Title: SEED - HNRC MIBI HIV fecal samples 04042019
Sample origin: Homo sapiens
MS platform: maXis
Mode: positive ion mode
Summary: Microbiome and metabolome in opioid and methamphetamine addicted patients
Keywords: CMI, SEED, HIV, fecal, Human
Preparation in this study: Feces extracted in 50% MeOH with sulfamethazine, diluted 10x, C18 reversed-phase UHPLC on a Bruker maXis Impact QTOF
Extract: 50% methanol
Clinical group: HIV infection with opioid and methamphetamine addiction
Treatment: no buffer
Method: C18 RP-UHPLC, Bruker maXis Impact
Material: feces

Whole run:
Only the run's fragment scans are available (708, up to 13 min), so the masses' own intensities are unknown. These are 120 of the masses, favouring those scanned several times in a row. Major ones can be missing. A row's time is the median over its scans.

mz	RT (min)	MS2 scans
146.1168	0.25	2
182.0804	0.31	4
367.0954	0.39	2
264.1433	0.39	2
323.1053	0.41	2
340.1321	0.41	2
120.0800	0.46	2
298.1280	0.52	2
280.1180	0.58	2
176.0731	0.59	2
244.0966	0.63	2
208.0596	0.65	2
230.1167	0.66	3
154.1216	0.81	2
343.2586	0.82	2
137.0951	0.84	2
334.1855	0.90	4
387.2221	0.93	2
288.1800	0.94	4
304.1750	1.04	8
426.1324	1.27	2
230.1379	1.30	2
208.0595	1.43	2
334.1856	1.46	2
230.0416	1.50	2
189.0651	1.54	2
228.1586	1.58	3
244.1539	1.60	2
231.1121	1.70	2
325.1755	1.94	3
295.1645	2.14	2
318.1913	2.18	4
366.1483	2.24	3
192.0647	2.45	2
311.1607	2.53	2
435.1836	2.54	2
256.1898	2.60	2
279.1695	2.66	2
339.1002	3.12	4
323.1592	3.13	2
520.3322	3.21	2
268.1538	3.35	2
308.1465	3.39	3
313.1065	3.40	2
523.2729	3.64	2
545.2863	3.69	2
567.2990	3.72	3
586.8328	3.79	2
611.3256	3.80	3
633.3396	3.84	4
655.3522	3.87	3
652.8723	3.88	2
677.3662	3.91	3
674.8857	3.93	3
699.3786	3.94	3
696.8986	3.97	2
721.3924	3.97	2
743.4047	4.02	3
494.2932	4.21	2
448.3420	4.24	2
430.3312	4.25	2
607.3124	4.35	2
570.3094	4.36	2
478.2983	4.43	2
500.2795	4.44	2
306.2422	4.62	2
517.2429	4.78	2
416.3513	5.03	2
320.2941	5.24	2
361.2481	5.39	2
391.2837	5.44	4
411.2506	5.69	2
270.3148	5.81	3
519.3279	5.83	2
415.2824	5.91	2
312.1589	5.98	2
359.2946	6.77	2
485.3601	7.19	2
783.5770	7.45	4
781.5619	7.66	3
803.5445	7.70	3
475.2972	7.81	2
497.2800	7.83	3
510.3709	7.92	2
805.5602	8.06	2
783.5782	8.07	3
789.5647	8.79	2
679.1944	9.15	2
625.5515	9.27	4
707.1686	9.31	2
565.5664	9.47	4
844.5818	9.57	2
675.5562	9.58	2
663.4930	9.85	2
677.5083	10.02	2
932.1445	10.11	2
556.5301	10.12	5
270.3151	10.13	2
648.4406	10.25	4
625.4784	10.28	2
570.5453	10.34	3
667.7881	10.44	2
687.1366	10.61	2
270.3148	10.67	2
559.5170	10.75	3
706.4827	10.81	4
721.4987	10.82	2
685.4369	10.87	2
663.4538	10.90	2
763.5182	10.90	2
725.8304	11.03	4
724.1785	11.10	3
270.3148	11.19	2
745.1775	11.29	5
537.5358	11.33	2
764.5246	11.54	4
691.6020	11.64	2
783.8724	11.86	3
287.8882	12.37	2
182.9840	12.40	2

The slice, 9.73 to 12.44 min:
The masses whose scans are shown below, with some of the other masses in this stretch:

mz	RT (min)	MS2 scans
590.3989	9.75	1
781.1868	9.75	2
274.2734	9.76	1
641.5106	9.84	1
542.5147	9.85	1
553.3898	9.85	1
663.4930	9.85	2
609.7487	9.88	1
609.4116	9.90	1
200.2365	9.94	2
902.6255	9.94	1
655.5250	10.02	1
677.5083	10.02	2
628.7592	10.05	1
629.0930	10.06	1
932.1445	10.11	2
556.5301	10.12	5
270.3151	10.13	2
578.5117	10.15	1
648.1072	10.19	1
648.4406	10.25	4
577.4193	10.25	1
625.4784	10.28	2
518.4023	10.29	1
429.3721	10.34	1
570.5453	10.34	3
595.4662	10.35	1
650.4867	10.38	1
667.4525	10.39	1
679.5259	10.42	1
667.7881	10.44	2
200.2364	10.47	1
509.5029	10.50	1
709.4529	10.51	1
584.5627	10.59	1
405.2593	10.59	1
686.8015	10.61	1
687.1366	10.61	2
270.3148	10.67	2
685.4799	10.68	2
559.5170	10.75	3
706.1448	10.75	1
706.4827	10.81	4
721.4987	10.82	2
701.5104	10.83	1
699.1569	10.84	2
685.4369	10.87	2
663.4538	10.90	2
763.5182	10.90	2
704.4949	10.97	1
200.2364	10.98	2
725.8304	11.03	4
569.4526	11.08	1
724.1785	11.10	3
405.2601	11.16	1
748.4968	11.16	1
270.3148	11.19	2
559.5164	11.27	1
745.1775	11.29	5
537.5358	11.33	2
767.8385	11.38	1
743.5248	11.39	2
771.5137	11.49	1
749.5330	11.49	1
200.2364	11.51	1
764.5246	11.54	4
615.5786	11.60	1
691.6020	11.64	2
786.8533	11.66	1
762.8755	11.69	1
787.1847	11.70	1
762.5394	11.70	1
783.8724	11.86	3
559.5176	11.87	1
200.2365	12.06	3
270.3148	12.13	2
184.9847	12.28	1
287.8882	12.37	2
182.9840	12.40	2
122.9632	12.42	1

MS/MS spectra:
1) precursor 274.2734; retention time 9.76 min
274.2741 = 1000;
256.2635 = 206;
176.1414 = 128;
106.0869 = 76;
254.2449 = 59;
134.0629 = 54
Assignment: Tentative composition C16H36NO2+.

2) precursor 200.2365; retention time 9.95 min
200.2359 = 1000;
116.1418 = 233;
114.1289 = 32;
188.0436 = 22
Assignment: Composition C13H30N+; not identified further. Estimated probability 0.91.
Annotated peaks:
m/z 200.2359 C13H30N+ precursor
m/z 116.1418 C7H18N+

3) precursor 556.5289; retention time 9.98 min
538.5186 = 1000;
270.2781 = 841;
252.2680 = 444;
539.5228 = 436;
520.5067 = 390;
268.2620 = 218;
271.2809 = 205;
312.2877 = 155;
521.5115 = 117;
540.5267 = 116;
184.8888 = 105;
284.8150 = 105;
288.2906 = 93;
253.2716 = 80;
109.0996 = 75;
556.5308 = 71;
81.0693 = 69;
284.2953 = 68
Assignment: Ion C34H70NO4+, likely [M+H]+ of C34H69NO4; structure open. Estimated probability 0.99.
Annotated peaks:
m/z 556.5308 C34H70NO4+ precursor
m/z 538.5186 C34H68NO3+
m/z 520.5067 C34H66NO2+
m/z 312.2877 C19H38NO2+
m/z 270.2781 C17H36NO+
m/z 268.2620 C17H34NO+
m/z 252.2680 C17H34N+
m/z 109.0996 C8H13+
m/z 81.0693 C6H9+

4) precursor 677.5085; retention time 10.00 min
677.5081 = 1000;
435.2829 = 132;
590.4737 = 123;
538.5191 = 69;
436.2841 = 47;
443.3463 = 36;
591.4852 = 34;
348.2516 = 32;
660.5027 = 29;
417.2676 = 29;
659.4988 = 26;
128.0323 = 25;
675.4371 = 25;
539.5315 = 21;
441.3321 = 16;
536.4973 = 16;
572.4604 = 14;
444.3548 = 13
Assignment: Ion C37H70N2NaO7+, likely [M+Na]+ of C37H70N2O7; structure open. Estimated probability 0.95.
Structure candidates for C37H70N2O7 [M+Na]+, most likely first:
CC(C)CCCCCCCCCCCC(=O)OC(CCCCCCCCCCCC(C)C)CC(=O)NCC(=O)NC(CO)C(=O)O, p=48%
NAGlySer 15:0/17:0, CCCCCCCCCCCCCCC(=O)OC(CCCCCCCC)CCCCCCCC(=O)NCC(=O)NC(CO)C(=O)O, p=7%
CCCC(C)CCCCCCCCCC(CC(=O)NCC(=O)NC(CO)C(=O)O)OC(=O)CCCCCCCCCCCC(C)C, p=5%
other, p=40%
Annotated peaks:
m/z 677.5081 C37H70N2NaO7+ precursor
m/z 660.5027 C37H69N2NaO6+•
m/z 572.4604 C34H63NNaO4+
m/z 538.5191 C34H68NO3+
m/z 536.4973 C32H67NNaO3+
m/z 435.2829 C22H40N2NaO5+
m/z 348.2516 C21H34NO3+

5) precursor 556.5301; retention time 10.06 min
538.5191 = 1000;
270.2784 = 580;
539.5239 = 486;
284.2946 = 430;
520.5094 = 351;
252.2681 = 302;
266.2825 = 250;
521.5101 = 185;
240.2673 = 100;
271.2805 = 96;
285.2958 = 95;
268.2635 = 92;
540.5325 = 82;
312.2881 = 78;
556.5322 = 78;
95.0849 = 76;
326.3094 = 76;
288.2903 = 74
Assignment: Ion C34H70NO4+, likely [M+H]+ of C34H69NO4; structure open. Estimated probability 0.97.
Annotated peaks:
m/z 556.5322 C34H70NO4+ precursor
m/z 538.5191 C34H68NO3+
m/z 312.2881 C19H38NO2+
m/z 284.2946 C18H38NO+
m/z 270.2784 C17H36NO+
m/z 268.2635 C17H34NO+
m/z 266.2825 C18H36N+
m/z 252.2681 C17H34N+
m/z 240.2673 C16H34N+
m/z 95.0849 C7H11+

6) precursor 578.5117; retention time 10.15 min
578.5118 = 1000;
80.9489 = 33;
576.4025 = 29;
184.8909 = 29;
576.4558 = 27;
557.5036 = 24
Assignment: Appears at about the same time as scan 3, and the two masses fit one molecule, C34H69NO4, as [M+H]+ there and [M+Na]+ here. The ion is then C34H69NNaO4+.

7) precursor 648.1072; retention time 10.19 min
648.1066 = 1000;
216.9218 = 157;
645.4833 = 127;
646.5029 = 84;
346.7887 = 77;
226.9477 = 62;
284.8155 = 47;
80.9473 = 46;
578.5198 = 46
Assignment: Reads as inorganic or metal-containing ion. Estimated probability 0.65.

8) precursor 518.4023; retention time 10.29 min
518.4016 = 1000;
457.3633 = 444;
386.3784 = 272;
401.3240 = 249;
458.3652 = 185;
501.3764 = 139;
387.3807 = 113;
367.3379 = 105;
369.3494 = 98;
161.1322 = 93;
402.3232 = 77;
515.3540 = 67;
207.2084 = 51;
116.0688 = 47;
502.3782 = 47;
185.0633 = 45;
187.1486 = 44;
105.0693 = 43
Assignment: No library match. Formula: undetermined. Fragments with one fitting formula: 161.1322 C12H17+, 105.0693 C8H9+.

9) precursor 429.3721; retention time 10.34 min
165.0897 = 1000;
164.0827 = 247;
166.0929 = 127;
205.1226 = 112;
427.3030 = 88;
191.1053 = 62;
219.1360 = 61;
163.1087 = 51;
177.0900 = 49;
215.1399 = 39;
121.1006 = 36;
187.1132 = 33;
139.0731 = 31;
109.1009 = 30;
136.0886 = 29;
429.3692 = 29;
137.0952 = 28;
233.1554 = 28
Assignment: Ion C29H49O2+, likely [M+H]+ of C29H48O2; structure open. Estimated probability 0.72. Class: Prenol lipids.
Annotated peaks:
m/z 429.3692 C29H49O2+ precursor
m/z 219.1360 C14H19O2+
m/z 191.1053 C12H15O2+
m/z 177.0900 C11H13O2+
m/z 165.0897 C10H13O2+
m/z 164.0827 C10H12O2+•

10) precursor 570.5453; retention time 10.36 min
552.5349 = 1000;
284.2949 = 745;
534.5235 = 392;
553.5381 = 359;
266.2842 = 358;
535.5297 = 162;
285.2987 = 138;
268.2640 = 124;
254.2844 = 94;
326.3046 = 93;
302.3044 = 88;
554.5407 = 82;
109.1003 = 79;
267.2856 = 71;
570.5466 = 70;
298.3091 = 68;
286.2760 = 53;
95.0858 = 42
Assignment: Tentatively the lipid Cer 35:0;O3 (C35H71NO4, [M+H]+). Estimated probability 0.52.
Annotated peaks:
m/z 570.5466 C35H72NO4+ precursor
m/z 552.5349 C35H70NO3+
m/z 534.5235 C35H68NO2+
m/z 326.3046 C20H40NO2+
m/z 302.3044 C18H40NO2+
m/z 298.3091 C19H40NO+
m/z 284.2949 C18H38NO+
m/z 266.2842 C18H36N+
m/z 109.1003 C8H13+
m/z 95.0858 C7H11+

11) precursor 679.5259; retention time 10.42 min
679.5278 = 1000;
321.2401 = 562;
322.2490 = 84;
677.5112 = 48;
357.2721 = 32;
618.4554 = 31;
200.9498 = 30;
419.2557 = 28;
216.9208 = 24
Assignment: Ion C42H72NaO5+, likely [M+Na]+ of C42H72O5; structure open. Estimated probability 0.72.
Structure candidates for C42H72O5 [M+Na]+, most likely first:
CCCCCCC(O)CC=CCCCCCCCC(=O)OC1CCC2(C)C(CCC3C2CCC2(C)C(C(C)CCC(=O)O)CCC32)C1 (in silico), p=12%
CCCCCCC(O)CC=CCCCCCCCC(=O)OC1CC2C(CCC3CCCCC32C)C2CCC(C(C)CCC(=O)O)C12C (in silico), p=6%
other, p=82%
Annotated peaks:
m/z 679.5278 C42H72NaO5+ precursor
m/z 322.2490 C20H34O3+•

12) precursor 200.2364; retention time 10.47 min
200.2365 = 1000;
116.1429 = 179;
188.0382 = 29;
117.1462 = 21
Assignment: Tentative composition C13H30N+. Estimated probability 0.58.
Annotated peaks:
m/z 200.2365 C13H30N+ precursor
m/z 116.1429 C7H18N+

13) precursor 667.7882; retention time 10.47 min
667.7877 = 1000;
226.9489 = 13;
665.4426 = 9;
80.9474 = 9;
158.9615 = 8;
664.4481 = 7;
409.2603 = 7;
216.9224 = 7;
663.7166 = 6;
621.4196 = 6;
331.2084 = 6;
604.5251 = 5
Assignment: Reads as inorganic or metal-containing ion. A better scan would help confirm this. Estimated probability 0.78.

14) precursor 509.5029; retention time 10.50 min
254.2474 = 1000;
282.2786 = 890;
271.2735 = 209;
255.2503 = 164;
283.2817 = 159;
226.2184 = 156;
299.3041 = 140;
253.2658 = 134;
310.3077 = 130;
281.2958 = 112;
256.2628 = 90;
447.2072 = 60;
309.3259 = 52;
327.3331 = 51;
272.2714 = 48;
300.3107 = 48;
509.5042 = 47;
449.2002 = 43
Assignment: [M+H]+ of C32H64N2O2; a weak lead is N-[2-(tetradecanoylamino)ethyl]hexadecanamide, CCCCCCCCCCCCCCCC(=O)NCCNC(=O)CCCCCCCCCCCCC or something close to it. Estimated probability 0.50.
Annotated peaks:
m/z 509.5042 C32H65N2O2+ precursor
m/z 327.3331 C20H43N2O+
m/z 310.3077 C20H40NO+
m/z 309.3259 C20H41N2+
m/z 299.3041 C18H39N2O+
m/z 282.2786 C18H36NO+
m/z 271.2735 C16H35N2O+
m/z 256.2628 C16H34NO+
m/z 254.2474 C16H32NO+

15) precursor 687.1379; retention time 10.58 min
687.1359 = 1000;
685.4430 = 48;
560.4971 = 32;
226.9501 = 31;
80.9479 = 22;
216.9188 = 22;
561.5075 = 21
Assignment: Reads as inorganic or metal-containing ion. Estimated probability 0.80.

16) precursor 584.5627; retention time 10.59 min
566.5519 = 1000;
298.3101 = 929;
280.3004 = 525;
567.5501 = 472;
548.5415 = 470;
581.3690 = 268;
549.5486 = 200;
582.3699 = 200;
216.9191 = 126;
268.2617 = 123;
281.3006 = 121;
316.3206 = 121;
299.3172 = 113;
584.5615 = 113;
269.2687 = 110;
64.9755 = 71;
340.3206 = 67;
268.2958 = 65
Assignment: Composition C36H74NO4+; not identified further. A better scan would help confirm this.

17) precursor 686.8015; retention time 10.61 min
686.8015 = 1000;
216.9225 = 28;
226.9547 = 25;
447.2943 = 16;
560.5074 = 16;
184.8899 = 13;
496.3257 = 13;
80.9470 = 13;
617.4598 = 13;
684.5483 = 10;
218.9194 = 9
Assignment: Reads as inorganic or metal-containing ion. Estimated probability 0.65.

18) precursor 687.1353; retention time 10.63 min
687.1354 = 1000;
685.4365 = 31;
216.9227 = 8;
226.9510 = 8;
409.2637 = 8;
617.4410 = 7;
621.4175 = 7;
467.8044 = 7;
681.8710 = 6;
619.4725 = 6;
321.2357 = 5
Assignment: Reads as inorganic or metal-containing ion. A better scan would help confirm this. Estimated probability 0.78.

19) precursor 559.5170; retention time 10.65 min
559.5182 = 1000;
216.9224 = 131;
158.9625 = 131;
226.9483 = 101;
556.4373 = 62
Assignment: Reads as inorganic or metal-containing ion. Estimated probability 0.65.

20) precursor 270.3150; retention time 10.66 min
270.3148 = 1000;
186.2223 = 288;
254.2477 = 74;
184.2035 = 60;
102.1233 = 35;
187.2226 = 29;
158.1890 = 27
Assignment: Composition C18H40N+; not identified further. A better scan would help confirm this.

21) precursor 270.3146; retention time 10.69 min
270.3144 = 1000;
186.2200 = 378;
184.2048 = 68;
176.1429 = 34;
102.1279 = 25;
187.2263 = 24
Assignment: Composition C18H40N+; not identified further. Estimated probability 1.00.
Annotated peaks:
m/z 270.3144 C18H40N+ precursor
m/z 186.2200 C12H28N+
m/z 184.2048 C12H26N+
m/z 102.1279 C6H16N+

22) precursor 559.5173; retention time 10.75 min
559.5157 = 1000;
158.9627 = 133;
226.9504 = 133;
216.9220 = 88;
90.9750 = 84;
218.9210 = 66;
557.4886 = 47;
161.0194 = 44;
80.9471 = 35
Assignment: Reads as inorganic or metal-containing ion. Estimated probability 0.80.

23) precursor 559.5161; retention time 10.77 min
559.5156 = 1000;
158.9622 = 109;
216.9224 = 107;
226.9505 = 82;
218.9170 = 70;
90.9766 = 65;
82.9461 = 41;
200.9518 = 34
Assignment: Reads as inorganic or metal-containing ion. Estimated probability 0.80.

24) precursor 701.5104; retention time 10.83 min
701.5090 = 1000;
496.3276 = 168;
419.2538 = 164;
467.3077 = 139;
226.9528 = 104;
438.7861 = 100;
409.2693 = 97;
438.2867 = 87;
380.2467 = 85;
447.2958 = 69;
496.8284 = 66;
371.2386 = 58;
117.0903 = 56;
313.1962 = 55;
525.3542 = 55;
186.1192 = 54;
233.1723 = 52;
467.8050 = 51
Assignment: Tentative composition C44H70NaO5+. A better scan would help confirm this.

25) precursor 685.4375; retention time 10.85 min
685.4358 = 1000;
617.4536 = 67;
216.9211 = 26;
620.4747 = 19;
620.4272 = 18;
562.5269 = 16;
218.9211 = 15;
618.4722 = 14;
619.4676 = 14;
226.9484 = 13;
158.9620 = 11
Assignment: Composition C42H63NaO4P+; not identified further. This ion alone may not settle the call.

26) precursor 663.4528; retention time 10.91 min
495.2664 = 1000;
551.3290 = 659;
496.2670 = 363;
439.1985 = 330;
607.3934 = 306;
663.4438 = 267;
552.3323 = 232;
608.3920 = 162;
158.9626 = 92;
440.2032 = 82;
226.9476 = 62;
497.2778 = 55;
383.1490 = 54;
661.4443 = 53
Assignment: Composition C42H64O4P+; not identified further. A better scan would help confirm this.

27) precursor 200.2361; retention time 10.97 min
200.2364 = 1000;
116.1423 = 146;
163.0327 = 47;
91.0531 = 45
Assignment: Composition C13H30N+; not identified further. Estimated probability 1.00.
Annotated peaks:
m/z 200.2364 C13H30N+ precursor
m/z 116.1423 C7H18N+

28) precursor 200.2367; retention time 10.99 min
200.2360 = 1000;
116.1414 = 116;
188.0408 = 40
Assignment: Composition C13H30N+; not identified further. A better scan would help confirm this.

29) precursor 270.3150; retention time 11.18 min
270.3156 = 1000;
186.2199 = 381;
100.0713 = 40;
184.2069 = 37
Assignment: Composition C18H40N+; not identified further. Estimated probability 0.99.
Annotated peaks:
m/z 270.3156 C18H40N+ precursor
m/z 186.2199 C12H28N+

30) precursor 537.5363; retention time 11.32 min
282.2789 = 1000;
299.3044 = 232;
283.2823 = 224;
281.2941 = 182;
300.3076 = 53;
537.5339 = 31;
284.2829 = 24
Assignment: [M+H]+ of C34H68N2O2; a weak lead is N-[2-(hexadecanoylamino)ethyl]hexadecanamide, CCCCCCCCCCCCCCCC(=O)NCCNC(=O)CCCCCCCCCCCCCCC or something close to it. Estimated probability 0.68. Class: Fatty Acyls.
Annotated peaks:
m/z 537.5339 C34H69N2O2+ precursor
m/z 299.3044 C18H39N2O+
m/z 282.2789 C18H36NO+
m/z 281.2941 C18H37N2+

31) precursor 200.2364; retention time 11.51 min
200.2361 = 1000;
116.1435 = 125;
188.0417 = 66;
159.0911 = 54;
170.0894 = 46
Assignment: Tentative composition C13H30N+.

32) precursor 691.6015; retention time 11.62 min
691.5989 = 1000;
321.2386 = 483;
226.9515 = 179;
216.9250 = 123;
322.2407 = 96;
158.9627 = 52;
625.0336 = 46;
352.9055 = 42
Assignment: Tentative composition C45H80NaO3+. A better scan would help confirm this. Estimated probability 0.72.

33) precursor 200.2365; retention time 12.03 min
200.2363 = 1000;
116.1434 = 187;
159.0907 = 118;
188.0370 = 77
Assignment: Composition C13H30N+; not identified further.

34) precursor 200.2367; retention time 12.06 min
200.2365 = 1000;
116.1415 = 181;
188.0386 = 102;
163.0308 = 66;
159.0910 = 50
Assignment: Tentative composition C13H30N+.

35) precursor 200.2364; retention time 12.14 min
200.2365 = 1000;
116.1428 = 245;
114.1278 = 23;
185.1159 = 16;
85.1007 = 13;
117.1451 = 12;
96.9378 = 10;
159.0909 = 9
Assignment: Composition C13H30N+; not identified further. Estimated probability 1.00.
Annotated peaks:
m/z 200.2365 C13H30N+ precursor
m/z 116.1428 C7H18N+
m/z 114.1278 C7H16N+
m/z 85.1007 C6H13+

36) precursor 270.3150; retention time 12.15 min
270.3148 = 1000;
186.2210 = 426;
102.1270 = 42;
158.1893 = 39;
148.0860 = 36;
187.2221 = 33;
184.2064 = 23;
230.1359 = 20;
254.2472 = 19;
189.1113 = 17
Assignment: Composition C18H40N+; not identified further. Estimated probability 1.00.
Annotated peaks:
m/z 270.3148 C18H40N+ precursor
m/z 186.2210 C12H28N+
m/z 158.1893 C10H24N+
m/z 102.1270 C6H16N+

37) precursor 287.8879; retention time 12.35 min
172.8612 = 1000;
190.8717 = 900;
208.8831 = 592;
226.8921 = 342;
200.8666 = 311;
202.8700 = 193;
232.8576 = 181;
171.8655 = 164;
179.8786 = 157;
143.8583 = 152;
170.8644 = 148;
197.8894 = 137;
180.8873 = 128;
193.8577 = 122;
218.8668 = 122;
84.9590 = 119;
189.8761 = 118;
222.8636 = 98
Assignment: Reads as inorganic or metal-containing ion. Estimated probability 0.80.

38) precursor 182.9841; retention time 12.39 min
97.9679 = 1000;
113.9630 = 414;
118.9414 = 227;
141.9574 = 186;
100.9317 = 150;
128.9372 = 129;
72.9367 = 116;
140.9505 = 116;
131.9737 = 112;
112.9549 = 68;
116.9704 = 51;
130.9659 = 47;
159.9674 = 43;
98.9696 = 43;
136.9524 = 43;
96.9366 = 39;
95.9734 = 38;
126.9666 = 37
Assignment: Reads as inorganic or metal-containing ion. Estimated probability 0.80.

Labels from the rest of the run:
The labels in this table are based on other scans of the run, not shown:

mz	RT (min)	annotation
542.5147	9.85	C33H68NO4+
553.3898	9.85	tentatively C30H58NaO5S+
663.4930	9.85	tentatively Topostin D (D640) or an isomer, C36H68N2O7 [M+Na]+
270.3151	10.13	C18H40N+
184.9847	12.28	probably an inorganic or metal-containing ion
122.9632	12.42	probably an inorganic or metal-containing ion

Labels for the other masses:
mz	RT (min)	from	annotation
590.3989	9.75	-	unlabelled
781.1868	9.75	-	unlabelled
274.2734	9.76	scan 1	tentatively C16H36NO2+
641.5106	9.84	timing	probably [M+H]+ of the molecule that gives 663.4930 (tentatively Topostin D (D640) or an isomer)
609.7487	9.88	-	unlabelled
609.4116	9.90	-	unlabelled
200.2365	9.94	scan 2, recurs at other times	C13H30N+ (perhaps background, or a peak's tail)
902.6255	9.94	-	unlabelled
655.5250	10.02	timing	probably [M+H]+ of the molecule that gives 677.5083 (C37H70N2O7)
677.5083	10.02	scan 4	probably C37H70N2O7 [M+Na]+
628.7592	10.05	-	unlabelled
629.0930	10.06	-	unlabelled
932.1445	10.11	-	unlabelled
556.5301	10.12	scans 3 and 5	probably C34H69NO4 [M+H]+
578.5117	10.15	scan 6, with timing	probably [M+Na]+ of the molecule that gives 556.5301 (C34H69NO4)
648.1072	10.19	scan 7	probably an inorganic or metal-containing ion
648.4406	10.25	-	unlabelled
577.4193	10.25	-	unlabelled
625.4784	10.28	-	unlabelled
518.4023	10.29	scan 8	unlabelled
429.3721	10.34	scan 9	probably C29H48O2 [M+H]+
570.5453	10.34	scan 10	tentatively Cer 35:0;O3, C35H71NO4 [M+H]+
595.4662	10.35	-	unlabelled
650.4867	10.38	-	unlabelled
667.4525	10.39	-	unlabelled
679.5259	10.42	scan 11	probably C42H72O5 [M+Na]+
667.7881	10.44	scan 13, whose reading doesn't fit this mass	unlabelled
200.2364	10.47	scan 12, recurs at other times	tentatively C13H30N+ (perhaps background, or a peak's tail)
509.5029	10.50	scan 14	tentatively N-[2-(tetradecanoylamino)ethyl]hexadecanamide or an isomer, C32H64N2O2 [M+H]+, usually a lab contaminant
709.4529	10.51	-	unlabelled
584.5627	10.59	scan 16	probably C36H74NO4+
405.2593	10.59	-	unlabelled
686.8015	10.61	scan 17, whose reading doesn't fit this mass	unlabelled
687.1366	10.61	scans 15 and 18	probably an inorganic or metal-containing ion
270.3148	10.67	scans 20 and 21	probably C18H40N+
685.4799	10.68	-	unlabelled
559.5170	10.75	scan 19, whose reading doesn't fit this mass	unlabelled
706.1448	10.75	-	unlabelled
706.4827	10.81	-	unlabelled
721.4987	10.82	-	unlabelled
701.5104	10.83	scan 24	tentatively C44H70NaO5+
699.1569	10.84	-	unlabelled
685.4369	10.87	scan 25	probably C42H63NaO4P+
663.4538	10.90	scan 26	probably C42H64O4P+
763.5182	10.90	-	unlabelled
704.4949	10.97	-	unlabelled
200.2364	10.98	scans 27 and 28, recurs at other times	C13H30N+ (perhaps background, or a peak's tail)
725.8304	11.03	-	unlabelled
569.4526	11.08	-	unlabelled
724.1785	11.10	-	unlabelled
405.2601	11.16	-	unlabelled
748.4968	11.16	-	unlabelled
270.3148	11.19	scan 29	C18H40N+
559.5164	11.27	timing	probably [M+Na]+ of the molecule that gives 537.5358 (tentatively N-[2-(hexadecanoylamino)ethyl]hexadecanamide or an isomer), usually a lab contaminant
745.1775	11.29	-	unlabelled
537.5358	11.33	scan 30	tentatively N-[2-(hexadecanoylamino)ethyl]hexadecanamide or an isomer, C34H68N2O2 [M+H]+, usually a lab contaminant
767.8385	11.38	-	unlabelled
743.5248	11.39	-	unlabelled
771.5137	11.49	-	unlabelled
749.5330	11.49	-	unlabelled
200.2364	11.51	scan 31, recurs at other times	tentatively C13H30N+ (perhaps background, or a peak's tail)
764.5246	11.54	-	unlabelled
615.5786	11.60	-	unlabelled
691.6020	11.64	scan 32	tentatively C45H80NaO3+
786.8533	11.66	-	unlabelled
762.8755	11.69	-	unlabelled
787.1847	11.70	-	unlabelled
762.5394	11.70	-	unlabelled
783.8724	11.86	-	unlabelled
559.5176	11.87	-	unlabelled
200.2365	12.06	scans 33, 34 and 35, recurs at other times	probably C13H30N+ (perhaps background, or a peak's tail)
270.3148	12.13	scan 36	C18H40N+
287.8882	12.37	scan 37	probably an inorganic or metal-containing ion
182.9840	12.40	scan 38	probably an inorganic or metal-containing ion

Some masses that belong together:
- At 9.85 min, 2 masses probably come from one molecule, tentatively Topostin D (D640) or an isomer (C36H68N2O7): 663.4930 [M+Na]+ and 641.5106 [M+H]+.
- At 10.02 min, 2 masses probably come from one molecule, C37H70N2O7: 677.5083 [M+Na]+ and 655.5250 [M+H]+.
- At 10.12 min, 2 masses probably come from one molecule, C34H69NO4: 556.5301 [M+H]+ and 578.5117 [M+Na]+.
- At 11.33 min, 2 masses probably come from one molecule, tentatively N-[2-(hexadecanoylamino)ethyl]hexadecanamide or an isomer (C34H68N2O2), usually a lab contaminant: 537.5358 [M+H]+ and 559.5164 [M+Na]+.